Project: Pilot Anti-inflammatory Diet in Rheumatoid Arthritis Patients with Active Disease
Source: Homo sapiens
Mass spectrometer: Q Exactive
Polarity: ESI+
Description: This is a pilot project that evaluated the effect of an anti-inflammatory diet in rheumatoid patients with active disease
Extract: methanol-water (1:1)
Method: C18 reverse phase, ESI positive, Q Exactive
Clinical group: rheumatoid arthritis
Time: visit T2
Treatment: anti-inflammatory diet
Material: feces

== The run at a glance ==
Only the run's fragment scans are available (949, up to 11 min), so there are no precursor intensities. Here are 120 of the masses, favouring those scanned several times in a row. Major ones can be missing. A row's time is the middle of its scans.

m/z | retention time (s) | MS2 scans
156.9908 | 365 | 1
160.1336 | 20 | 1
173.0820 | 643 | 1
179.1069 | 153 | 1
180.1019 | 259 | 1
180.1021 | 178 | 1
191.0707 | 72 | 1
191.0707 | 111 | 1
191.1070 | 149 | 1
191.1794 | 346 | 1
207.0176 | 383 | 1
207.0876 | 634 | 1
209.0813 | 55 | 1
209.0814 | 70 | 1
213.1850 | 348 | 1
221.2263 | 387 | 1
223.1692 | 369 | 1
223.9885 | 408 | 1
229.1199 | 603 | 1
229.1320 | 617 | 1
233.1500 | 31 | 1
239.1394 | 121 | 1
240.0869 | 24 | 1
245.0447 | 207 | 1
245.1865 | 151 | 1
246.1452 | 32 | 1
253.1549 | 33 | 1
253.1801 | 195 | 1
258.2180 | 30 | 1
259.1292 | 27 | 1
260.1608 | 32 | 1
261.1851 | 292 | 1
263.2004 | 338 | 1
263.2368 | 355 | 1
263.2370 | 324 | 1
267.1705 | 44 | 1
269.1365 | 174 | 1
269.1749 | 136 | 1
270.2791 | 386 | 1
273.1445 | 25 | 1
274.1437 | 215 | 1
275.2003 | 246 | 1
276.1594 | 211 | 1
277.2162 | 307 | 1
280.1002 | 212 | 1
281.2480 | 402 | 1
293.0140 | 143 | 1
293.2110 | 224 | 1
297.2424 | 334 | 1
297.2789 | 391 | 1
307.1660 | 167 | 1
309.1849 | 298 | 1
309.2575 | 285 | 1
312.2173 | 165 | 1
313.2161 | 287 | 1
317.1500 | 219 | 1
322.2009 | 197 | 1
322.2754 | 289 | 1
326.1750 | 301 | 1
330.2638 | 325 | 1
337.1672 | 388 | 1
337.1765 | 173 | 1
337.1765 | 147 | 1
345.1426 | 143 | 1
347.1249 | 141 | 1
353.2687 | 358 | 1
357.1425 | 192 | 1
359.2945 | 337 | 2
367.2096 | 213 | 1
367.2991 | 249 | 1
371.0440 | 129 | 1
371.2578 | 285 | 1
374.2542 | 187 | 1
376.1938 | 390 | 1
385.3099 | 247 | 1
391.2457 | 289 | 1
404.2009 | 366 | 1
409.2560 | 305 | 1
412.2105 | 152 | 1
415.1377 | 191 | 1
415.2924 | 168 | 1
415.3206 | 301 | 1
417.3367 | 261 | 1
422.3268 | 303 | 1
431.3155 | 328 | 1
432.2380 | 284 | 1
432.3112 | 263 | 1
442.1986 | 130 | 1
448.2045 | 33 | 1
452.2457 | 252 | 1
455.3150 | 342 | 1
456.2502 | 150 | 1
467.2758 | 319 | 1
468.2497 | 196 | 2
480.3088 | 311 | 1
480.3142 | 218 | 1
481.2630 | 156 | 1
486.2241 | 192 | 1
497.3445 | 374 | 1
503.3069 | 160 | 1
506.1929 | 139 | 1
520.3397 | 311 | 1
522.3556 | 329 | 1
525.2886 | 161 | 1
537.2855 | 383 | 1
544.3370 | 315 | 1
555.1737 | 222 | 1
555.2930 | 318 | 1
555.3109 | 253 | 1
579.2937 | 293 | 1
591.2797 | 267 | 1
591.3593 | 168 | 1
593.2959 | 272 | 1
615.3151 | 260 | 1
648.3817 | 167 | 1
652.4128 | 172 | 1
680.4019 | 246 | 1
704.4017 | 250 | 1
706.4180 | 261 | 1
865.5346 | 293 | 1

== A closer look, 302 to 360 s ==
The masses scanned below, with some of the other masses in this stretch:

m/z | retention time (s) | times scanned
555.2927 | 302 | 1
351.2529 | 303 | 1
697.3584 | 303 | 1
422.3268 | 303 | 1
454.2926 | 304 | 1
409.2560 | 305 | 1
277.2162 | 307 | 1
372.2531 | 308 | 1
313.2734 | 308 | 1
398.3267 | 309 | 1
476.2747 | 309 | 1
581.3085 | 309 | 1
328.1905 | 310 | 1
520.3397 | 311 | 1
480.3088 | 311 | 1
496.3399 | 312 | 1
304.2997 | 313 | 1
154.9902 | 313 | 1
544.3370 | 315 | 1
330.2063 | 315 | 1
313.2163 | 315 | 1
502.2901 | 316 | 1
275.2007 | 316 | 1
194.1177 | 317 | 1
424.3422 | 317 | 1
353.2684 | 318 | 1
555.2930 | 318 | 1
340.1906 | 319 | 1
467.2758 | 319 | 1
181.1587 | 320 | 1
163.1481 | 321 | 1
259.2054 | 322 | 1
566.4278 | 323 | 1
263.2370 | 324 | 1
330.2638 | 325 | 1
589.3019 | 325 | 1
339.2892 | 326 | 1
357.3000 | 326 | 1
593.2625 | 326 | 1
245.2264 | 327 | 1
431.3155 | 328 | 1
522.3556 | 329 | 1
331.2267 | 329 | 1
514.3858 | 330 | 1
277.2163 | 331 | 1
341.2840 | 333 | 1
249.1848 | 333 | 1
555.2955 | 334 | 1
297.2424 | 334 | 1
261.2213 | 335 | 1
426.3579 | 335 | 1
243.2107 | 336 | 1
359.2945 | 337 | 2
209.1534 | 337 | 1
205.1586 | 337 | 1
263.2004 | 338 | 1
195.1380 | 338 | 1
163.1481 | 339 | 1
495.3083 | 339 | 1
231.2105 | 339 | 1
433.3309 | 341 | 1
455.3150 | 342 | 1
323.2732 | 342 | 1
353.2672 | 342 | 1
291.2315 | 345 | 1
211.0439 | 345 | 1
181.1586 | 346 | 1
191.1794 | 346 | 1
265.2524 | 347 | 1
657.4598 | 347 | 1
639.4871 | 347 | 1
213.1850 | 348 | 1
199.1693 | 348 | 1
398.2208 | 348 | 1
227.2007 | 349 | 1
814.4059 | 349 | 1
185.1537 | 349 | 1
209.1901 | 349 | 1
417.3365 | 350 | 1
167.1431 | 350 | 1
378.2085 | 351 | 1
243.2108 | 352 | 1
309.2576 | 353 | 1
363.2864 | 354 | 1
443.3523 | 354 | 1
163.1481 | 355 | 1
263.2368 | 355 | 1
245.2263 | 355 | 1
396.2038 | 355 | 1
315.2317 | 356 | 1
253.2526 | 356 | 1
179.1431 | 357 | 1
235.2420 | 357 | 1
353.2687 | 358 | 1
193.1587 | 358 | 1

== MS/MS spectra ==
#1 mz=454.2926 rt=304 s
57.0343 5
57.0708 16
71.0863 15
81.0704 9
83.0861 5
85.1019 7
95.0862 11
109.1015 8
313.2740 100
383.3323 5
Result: Fragment formulas: 313.2740 C19H37O3+, 109.1015 C8H13+, 95.0862 C7H11+, 81.0704 C6H9+, 71.0863 C5H11+, 57.0708 C4H9+. Level 3: LPE 16:0 | C21H44NO7P | [M+H]+.

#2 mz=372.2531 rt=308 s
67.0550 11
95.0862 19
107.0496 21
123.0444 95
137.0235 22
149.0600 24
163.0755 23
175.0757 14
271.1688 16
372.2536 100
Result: Peaks explained: 149.0600 C9H9O2+, 123.0444 C7H7O2+. The ion is C23H34NO3+. Estimated probability 0.99. Class: Phenols.

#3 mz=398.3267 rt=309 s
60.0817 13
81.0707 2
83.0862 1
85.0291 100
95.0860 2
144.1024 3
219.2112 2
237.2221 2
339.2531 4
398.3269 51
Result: The ion is C23H44NO4+. Estimated probability 1.00. Class: Fatty Acyls.

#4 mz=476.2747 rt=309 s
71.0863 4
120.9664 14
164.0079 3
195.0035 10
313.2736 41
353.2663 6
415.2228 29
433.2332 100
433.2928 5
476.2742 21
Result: Appears at about the same time as scan 1, and the two masses fit one molecule, C21H44NO7P, as [M+H]+ there and [M+Na]+ here. Lipid LPE 16:0 (C21H44NO7P, [M+Na]+), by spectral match. Class: lysophosphatidylethanolamine.

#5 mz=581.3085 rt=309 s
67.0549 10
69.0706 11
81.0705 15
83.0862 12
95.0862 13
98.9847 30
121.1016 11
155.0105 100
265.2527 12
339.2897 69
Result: Tentatively the lipid LPI 18:1 (C27H51O12P, [M+H-H2O]+). Estimated probability 0.54.

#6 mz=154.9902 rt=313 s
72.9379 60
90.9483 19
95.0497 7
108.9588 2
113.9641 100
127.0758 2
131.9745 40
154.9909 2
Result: Likely inorganic or metal-containing ion. Estimated probability 0.80.

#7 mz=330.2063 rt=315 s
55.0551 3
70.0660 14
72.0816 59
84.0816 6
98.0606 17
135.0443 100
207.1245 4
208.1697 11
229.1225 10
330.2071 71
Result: [M+H]+ of C20H27NO3; best candidate, uncertain: Piperamide-C9:1, O=C(CCCCCCC=Cc1ccc2c(c1)OCO2)N1CCCC1. Estimated probability 0.66. Class: Benzodioxoles.
Structure candidates for C20H27NO3 [M+H]+, most likely first:
  Piperamide-C9:1, O=C(CCCCCCC=Cc1ccc2c(c1)OCO2)N1CCCC1, p=0.66
  none of these, p=0.34

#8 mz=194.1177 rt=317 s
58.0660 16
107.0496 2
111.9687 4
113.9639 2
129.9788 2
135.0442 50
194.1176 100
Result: Precursor loses C3H9N to 135.0442. [M]+ of C11H16NO2; best candidate, uncertain: (4-carboxyphenyl)methyl-trimethylazanium, C[N+](C)(C)Cc1ccc(C(=O)O)cc1. Estimated probability 0.58.
Structure candidates for C11H16NO2 [M]+, most likely first:
  (4-carboxyphenyl)methyl-trimethylazanium, C[N+](C)(C)Cc1ccc(C(=O)O)cc1, p=0.58
  (3-carboxyphenyl)methyl-trimethylazanium, C[N+](C)(C)Cc1cccc(C(=O)O)c1, p=0.06
  none of these, p=0.36

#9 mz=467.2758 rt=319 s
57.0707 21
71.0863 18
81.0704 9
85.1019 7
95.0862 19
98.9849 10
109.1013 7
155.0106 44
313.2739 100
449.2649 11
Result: Tentative composition C22H44O8P+. Estimated probability 0.68.

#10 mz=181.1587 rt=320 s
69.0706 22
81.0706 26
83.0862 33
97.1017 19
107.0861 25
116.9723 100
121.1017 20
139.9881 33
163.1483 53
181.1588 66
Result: Precursor loses H2O to 163.1483. The ion is C12H21O+. Estimated probability 1.00.

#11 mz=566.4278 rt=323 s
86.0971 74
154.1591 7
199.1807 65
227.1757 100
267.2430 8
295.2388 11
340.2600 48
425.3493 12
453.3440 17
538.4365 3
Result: Fragments: 453.3440 C24H45N4O4+, 425.3493 C23H45N4O3+, 340.2600 C18H34N3O3+, 227.1757 C12H23N2O2+, 199.1807 C11H23N2O+, 86.0971 C5H12N+. Ion C30H56N5O5+, likely [M+H]+ of C30H55N5O5; structure open. Estimated probability 0.97. Class: Carboxylic acids and derivatives.
Structure candidates for C30H55N5O5 [M+H]+, most likely first:
  CC(C)CC1NC(=O)C(CC(C)C)NC(=O)C(CC(C)C)NC(=O)C(CC(C)C)NC(=O)C(CC(C)C)NC1=O, p=0.19
  Viscumamide, CCC(C)C1NC(=O)C(CC(C)C)NC(=O)C(C(C)CC)NC(=O)C(CC(C)C)NC(=O)C(CC(C)C)NC1=O, p=0.13
  Clavatustide C, CCC(C)C1NC(=O)C(CC(C)C)NC(=O)C(CC(C)C)NC(=O)C(CC(C)C)NC(=O)C(C(C)CC)NC1=O, p=0.07
  Cyclo-(L-Ile-Leu-Leu-Leu-Leu), CCC(C)C1NC(=O)C(CC(C)C)NC(=O)C(CC(C)C)NC(=O)C(CC(C)C)NC(=O)C(CC(C)C)NC1=O, p=0.07
  none of these, p=0.54

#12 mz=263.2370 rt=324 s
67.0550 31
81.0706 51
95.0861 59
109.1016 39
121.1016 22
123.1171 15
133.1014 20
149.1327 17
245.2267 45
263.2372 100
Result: Precursor loses H2O to 245.2267. The ion is C18H31O+. Estimated probability 1.00. Class: Fatty Acyls.

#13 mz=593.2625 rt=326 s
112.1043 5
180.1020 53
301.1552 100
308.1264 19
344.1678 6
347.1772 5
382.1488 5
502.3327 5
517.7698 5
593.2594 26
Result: Tentative composition C34H38N2NaO6+. Estimated probability 0.54.
Structure candidates, most likely first:
  Piperine, O=C(C=CC=Cc1ccc2c(c1)OCO2)N1CCCCC1 as [2M+Na]+, p=0.18
  Pipercyclobutanamide A(rel), O=C(C=CC1C(C=Cc2ccc3c(c2)OCO3)C(C(=O)N2CCCCC2)C1c1ccc2c(c1)OCO2)N1CCCCC1 as [M+Na]+, p=0.03
  none of these, p=0.79

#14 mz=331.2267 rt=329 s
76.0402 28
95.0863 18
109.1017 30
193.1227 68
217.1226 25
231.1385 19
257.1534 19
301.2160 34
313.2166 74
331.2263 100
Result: Precursor loses H2O to 313.2166, CH2O to 301.2160. Assigned product ions: 313.2166 C21H29O2+, 301.2160 C20H29O2+, 193.1227 C12H17O2+. Tentatively 11-Hydroxy-THC, CCCCCc1cc(O)c2c(c1)OC(C)(C)C1CCC(CO)=CC21 or a related isomer (C21H30O3, [M+H]+). Estimated probability 0.58.
Structure candidates for C21H30O3 [M+H]+, most likely first:
  11-Hydroxy-THC, CCCCCc1cc(O)c2c(c1)OC(C)(C)C1CCC(CO)=CC21, p=0.30
  7-Hydroxycannabidiol, C=C(C)C1CCC(CO)=CC1c1c(O)cc(CCCCC)cc1O, p=0.16
  8-Hydroxy-delta-9-THC, CCCCCc1cc(O)c2c(c1)OC(C)(C)C1CC(O)C(C)=CC21, p=0.05
  CCCCCc1cc(O)c2c(c1)OC(C)(CO)C1CCC(C)=CC21, p=0.04
  none of these, p=0.45

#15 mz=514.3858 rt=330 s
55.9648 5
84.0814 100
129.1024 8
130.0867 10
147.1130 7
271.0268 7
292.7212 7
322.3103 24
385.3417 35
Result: Fragment formulas: 322.3103 C21H40NO+, 147.1130 C6H15N2O2+, 130.0867 C6H12NO2+, 129.1024 C6H13N2O+, 84.0814 C5H10N+. Ion C27H52N3O6+, likely [M+H]+ of C27H51N3O6; structure open. Estimated probability 0.99. Class: Carboxylic acids and derivatives.
Structure candidates for C27H51N3O6 [M+H]+, most likely first:
  CCCCCCCCCCCCCCCC(=O)NCCCCC(NC(=O)CCC(N)C(=O)O)C(=O)O (in silico), p=0.12
  CCCCCCCCCCCCCCCC(=O)NC(CCC(=O)NCCCCC(N)C(=O)O)C(=O)O, p=0.11
  CCCCCCCCCCCCCCCC(=O)NC(CCC(=O)NC(CCCCN)C(=O)O)C(=O)O, p=0.06
  CCCCCCCCCCCCCCCC(=O)NCCCCC(N)C(=O)NC(CCC(=O)O)C(=O)O, p=0.05
  none of these, p=0.66

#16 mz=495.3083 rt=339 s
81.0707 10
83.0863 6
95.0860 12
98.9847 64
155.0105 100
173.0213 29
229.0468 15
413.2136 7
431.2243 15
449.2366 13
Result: Ion C24H48O8P+, likely [M+H]+ of C24H47O8P; structure open. Estimated probability 0.98. Class: Glycerophospholipids.

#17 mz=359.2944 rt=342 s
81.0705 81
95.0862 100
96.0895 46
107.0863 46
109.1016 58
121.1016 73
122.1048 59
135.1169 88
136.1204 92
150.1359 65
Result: The ion is C24H39O2+. Much of the strong signal is not assigned to this ion.

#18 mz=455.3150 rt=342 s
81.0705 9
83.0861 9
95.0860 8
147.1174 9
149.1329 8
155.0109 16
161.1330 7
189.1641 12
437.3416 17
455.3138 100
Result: Tentative composition C27H44NaO4+. Another ion of the same compound would help confirm this. Estimated probability 0.61.

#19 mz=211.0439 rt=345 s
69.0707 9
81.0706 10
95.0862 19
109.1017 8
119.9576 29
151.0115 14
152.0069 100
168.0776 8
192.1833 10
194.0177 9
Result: Fragments with one fitting formula: 81.0706 C6H9+, 69.0707 C5H9+. Tentative formulas, best first: C6H16BrN2O+, score 0.13.

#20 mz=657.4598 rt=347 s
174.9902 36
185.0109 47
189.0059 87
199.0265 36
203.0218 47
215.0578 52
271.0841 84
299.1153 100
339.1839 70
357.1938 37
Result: Tentative formulas, best first: C35H66N2O7P+, score 0.15.

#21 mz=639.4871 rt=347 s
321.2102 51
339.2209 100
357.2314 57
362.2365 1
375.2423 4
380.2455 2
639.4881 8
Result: Tentative formulas, best first: C36H68N2O5P+, score 0.15.

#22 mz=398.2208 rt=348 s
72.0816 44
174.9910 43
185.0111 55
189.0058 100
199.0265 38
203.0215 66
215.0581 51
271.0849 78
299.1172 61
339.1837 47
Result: Fragments with one fitting formula: 72.0816 C4H10N+. Tentative formulas, best first: C17H36NO7S+, score 0.13.

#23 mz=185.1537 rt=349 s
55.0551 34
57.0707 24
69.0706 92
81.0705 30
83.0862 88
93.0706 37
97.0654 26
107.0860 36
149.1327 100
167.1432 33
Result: Precursor loses H2O to 167.1432, 2 H2O to 149.1327. Likely delta-Undecalactone, CCCCCCC1CCCC(=O)O1 or a close isomer (C11H20O2, [M+H]+). Estimated probability 0.80.
Structure candidates, most likely first:
  delta-Undecalactone, CCCCCCC1CCCC(=O)O1 as [M+H]+, p=0.18
  11-hydroxyundecanoic acid, O=C(O)CCCCCCCCCCO as [M+H-H2O]+, p=0.06
  CCCCCCC1(C)CCC(=O)O1 as [M+H]+, p=0.04
  none of these, p=0.72

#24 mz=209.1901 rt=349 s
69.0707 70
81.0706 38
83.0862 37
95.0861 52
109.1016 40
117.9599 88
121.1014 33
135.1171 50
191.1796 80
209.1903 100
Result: Precursor loses H2O to 191.1796. The ion is C14H25O+. Estimated probability 1.00.

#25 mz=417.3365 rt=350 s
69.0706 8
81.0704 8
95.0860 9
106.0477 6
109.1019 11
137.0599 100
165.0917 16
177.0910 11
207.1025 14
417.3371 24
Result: The ion is C27H45O3+. Estimated probability 0.99.

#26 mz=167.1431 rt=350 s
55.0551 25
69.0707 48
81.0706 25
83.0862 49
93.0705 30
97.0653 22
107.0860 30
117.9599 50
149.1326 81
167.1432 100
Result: Comes out with scan 23, and the two masses fit one molecule, C11H20O2, as [M+H]+ there and [M+H-H2O]+ here. So this ion is probably C11H19O+.

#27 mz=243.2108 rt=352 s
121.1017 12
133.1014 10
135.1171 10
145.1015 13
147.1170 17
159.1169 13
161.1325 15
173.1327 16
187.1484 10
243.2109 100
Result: The ion is C18H27+. Estimated probability 1.00.

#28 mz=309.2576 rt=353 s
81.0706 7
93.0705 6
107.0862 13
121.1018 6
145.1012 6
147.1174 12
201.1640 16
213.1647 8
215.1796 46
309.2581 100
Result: Tentative composition C23H33+. Estimated probability 0.78.

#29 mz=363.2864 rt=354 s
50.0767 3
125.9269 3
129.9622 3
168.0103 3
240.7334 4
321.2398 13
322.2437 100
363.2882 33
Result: Precursor loses C3H6 to 321.2398. The ion is C21H40NaO3+. Another ion of the same compound would help confirm this. Much of the strong signal is not assigned to this ion.

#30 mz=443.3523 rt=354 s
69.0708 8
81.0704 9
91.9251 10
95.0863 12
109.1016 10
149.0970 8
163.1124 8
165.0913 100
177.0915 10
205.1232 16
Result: The ion is C29H47O3+. Estimated probability 1.00. Class: Prenol lipids.

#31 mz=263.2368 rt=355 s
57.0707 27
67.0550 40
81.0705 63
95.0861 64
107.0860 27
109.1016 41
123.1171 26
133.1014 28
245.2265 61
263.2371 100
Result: Precursor loses H2O to 245.2265. The ion is C18H31O+. Estimated probability 1.00. Class: Fatty Acyls.

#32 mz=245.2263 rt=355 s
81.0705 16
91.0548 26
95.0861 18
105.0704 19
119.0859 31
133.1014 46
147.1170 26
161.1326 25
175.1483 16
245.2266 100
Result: The ion is C18H29+. Estimated probability 1.00.

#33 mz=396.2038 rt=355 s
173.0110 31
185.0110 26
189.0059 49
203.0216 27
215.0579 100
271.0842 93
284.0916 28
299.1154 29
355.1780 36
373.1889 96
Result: Likely metal adduct ion. Estimated probability 0.60.

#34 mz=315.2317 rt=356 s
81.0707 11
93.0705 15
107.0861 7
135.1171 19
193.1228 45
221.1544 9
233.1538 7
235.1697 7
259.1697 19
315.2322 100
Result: Ion C21H31O2+, likely [M+H]+ of C21H30O2; structure open. Estimated probability 0.95.
Structure candidates for C21H30O2 [M+H]+, most likely first:
  delta9-Tetrahydrocannabinol, CCCCCc1cc(O)c2c(c1)OC(C)(C)C1CCC(C)=CC21, p=0.21
  Cannabidiol, C=C(C)C1CCC(C)=CC1c1c(O)cc(CCCCC)cc1O, p=0.19
  Isotetrahydrocannabinol, C=C(C)C1CCC2(C)CC1c1c(O)cc(CCCCC)cc1O2, p=0.04
  C=C(C)C1CCC=C(C)C1c1c(O)cc(CCCCC)cc1O, p=0.04
  CC=CC1CCC(C)=CC1c1c(O)cc(CCCCC)cc1O, p=0.04
  none of these, p=0.48

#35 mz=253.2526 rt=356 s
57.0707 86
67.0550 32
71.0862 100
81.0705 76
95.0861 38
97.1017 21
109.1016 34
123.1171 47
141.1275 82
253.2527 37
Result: The ion is C17H33O+. Estimated probability 1.00. Class: Fatty Acyls.

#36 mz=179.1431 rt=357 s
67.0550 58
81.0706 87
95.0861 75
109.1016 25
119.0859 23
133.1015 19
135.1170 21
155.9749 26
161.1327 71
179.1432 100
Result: Fragments: 161.1327 C12H17+, 95.0861 C7H11+, 81.0706 C6H9+. The ion is C12H19O+. Estimated probability 0.99.

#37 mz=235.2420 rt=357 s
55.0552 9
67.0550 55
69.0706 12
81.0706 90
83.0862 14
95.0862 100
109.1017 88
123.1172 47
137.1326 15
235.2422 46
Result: Assigned ions: 109.1017 C8H13+, 95.0862 C7H11+, 81.0706 C6H9+. The ion is C17H31+. Estimated probability 1.00.
Structure candidates, most likely first:
  heptadeca-8,10-dien-7-ol, CCCCCCC=CC=CC(O)CCCCCC as [M+H-H2O]+, p=0.14
  heptadeca-9,11-dien-8-ol, CCCCCC=CC=CC(O)CCCCCCC as [M+H-H2O]+, p=0.14
  heptadeca-7,9-dien-6-ol, CCCCCCCC=CC=CC(O)CCCCC as [M+H-H2O]+, p=0.13
  3Z,6Z,9Z-Heptadecatriene, CCC=CCC=CCC=CCCCCCCC as [M+H]+, p=0.08
  none of these, p=0.51

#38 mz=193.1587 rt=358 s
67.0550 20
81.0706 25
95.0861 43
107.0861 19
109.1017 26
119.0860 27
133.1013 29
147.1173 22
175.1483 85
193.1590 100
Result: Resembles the [M+H-2H2O]+ spectrum of 12-Hydroxy lauric acid (O=C(O)CCCCCCCCCCCO, m/z 181.1587); the precursor differs by +C. That gives C13H21O+. Treat the relationship as a lead only.

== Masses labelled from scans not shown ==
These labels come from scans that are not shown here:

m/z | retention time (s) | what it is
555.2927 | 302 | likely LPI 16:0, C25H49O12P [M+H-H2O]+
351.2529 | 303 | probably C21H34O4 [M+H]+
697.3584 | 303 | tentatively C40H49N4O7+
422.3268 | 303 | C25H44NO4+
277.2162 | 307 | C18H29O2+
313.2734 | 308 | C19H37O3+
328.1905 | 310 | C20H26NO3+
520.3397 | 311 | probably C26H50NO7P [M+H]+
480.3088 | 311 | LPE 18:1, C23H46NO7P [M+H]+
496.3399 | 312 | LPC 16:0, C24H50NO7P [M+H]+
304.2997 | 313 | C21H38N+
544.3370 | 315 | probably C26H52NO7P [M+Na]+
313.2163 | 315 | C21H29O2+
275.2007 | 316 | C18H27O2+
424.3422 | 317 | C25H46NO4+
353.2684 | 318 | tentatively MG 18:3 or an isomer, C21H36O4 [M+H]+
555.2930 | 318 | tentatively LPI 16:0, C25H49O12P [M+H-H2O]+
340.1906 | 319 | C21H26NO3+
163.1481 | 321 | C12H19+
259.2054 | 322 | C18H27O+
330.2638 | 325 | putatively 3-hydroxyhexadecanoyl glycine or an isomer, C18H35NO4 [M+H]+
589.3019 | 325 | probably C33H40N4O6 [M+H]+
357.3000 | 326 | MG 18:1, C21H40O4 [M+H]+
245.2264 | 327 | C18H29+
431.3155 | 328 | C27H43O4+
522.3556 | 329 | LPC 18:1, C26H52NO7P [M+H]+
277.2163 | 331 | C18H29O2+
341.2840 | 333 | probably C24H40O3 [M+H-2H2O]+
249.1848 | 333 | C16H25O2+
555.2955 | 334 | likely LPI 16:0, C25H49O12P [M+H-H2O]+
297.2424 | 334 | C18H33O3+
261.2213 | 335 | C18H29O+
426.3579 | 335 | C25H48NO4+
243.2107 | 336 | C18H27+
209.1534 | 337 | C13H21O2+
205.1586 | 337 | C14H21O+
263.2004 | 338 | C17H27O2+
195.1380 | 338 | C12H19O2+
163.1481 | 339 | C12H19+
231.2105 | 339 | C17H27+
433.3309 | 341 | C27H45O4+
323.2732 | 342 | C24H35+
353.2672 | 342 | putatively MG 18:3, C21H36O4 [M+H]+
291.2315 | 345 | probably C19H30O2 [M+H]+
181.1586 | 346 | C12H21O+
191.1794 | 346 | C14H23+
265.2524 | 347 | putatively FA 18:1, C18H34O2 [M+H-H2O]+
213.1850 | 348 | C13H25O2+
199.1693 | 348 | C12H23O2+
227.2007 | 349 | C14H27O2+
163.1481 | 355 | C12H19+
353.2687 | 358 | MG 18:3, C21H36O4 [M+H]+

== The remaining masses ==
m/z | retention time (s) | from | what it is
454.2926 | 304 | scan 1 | LPE 16:0, C21H44NO7P [M+H]+
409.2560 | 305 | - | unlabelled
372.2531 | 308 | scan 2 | C23H34NO3+
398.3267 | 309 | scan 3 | C23H44NO4+
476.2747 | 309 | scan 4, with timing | probably [M+Na]+ of the molecule that gives 454.2926 (LPE 16:0)
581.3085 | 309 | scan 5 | tentatively LPI 18:1, C27H51O12P [M+H-H2O]+
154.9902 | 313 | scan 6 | probably an inorganic or metal-containing ion
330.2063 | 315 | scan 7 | tentatively Piperamide-C9:1, C20H27NO3 [M+H]+
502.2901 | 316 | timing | probably [M+Na]+ of the molecule that gives 480.3088 (LPE 18:1)
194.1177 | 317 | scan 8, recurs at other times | tentatively (4-carboxyphenyl)methyl-trimethylazanium, C11H16NO2 [M]+, usually a lab contaminant (perhaps background, or a peak's tail)
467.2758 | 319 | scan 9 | tentatively C22H44O8P+
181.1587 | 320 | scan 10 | C12H21O+
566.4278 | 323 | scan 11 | probably C30H55N5O5 [M+H]+
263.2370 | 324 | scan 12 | C18H31O+
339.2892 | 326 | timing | probably [M+H-H2O]+ of the molecule that gives 357.3000 (MG 18:1)
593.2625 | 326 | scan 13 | tentatively C34H38N2NaO6+
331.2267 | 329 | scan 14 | tentatively 11-Hydroxy-THC or an isomer, C21H30O3 [M+H]+
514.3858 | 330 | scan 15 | probably C27H51N3O6 [M+H]+
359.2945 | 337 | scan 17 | probably C24H39O2+ (the spectrum may be mixed)
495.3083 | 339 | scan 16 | probably C24H47O8P [M+H]+
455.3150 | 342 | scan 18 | tentatively C27H44NaO4+
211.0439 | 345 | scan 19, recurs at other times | unlabelled (perhaps background, or a peak's tail)
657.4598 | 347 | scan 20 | unlabelled
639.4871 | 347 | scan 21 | unlabelled
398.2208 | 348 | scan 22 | unlabelled
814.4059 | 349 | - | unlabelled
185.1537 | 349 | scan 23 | likely delta-Undecalactone or an isomer, C11H20O2 [M+H]+
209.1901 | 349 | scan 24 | C14H25O+
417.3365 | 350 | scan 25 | C27H45O3+
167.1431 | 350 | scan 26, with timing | probably [M+H-H2O]+ of the molecule that gives 185.1537 (likely delta-Undecalactone or an isomer)
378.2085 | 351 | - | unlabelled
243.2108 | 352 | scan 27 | C18H27+
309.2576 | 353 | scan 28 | tentatively C23H33+
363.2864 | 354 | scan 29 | probably C21H40NaO3+ (the spectrum may be mixed)
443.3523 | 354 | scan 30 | C29H47O3+
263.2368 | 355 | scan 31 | C18H31O+
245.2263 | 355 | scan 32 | C18H29+
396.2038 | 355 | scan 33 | probably a metal adduct ion
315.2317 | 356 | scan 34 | probably C21H30O2 [M+H]+
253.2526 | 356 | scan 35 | C17H33O+
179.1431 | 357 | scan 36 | C12H19O+
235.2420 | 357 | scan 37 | C17H31+
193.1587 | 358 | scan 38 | C13H21O+

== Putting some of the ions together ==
- At 304 s, 2 masses probably come from one molecule, LPE 16:0 (C21H44NO7P): 454.2926 [M+H]+ and 476.2747 [M+Na]+.
- At 311 s, 2 masses probably come from one molecule, LPE 18:1 (C23H46NO7P): 480.3088 [M+H]+ and 502.2901 [M+Na]+.
- At 326 s, 2 masses probably come from one molecule, MG 18:1 (C21H40O4): 357.3000 [M+H]+ and 339.2892 [M+H-H2O]+.
- At 349 s, 2 masses probably come from one molecule, likely delta-Undecalactone or an isomer (C11H20O2): 185.1537 [M+H]+ and 167.1431 [M+H-H2O]+.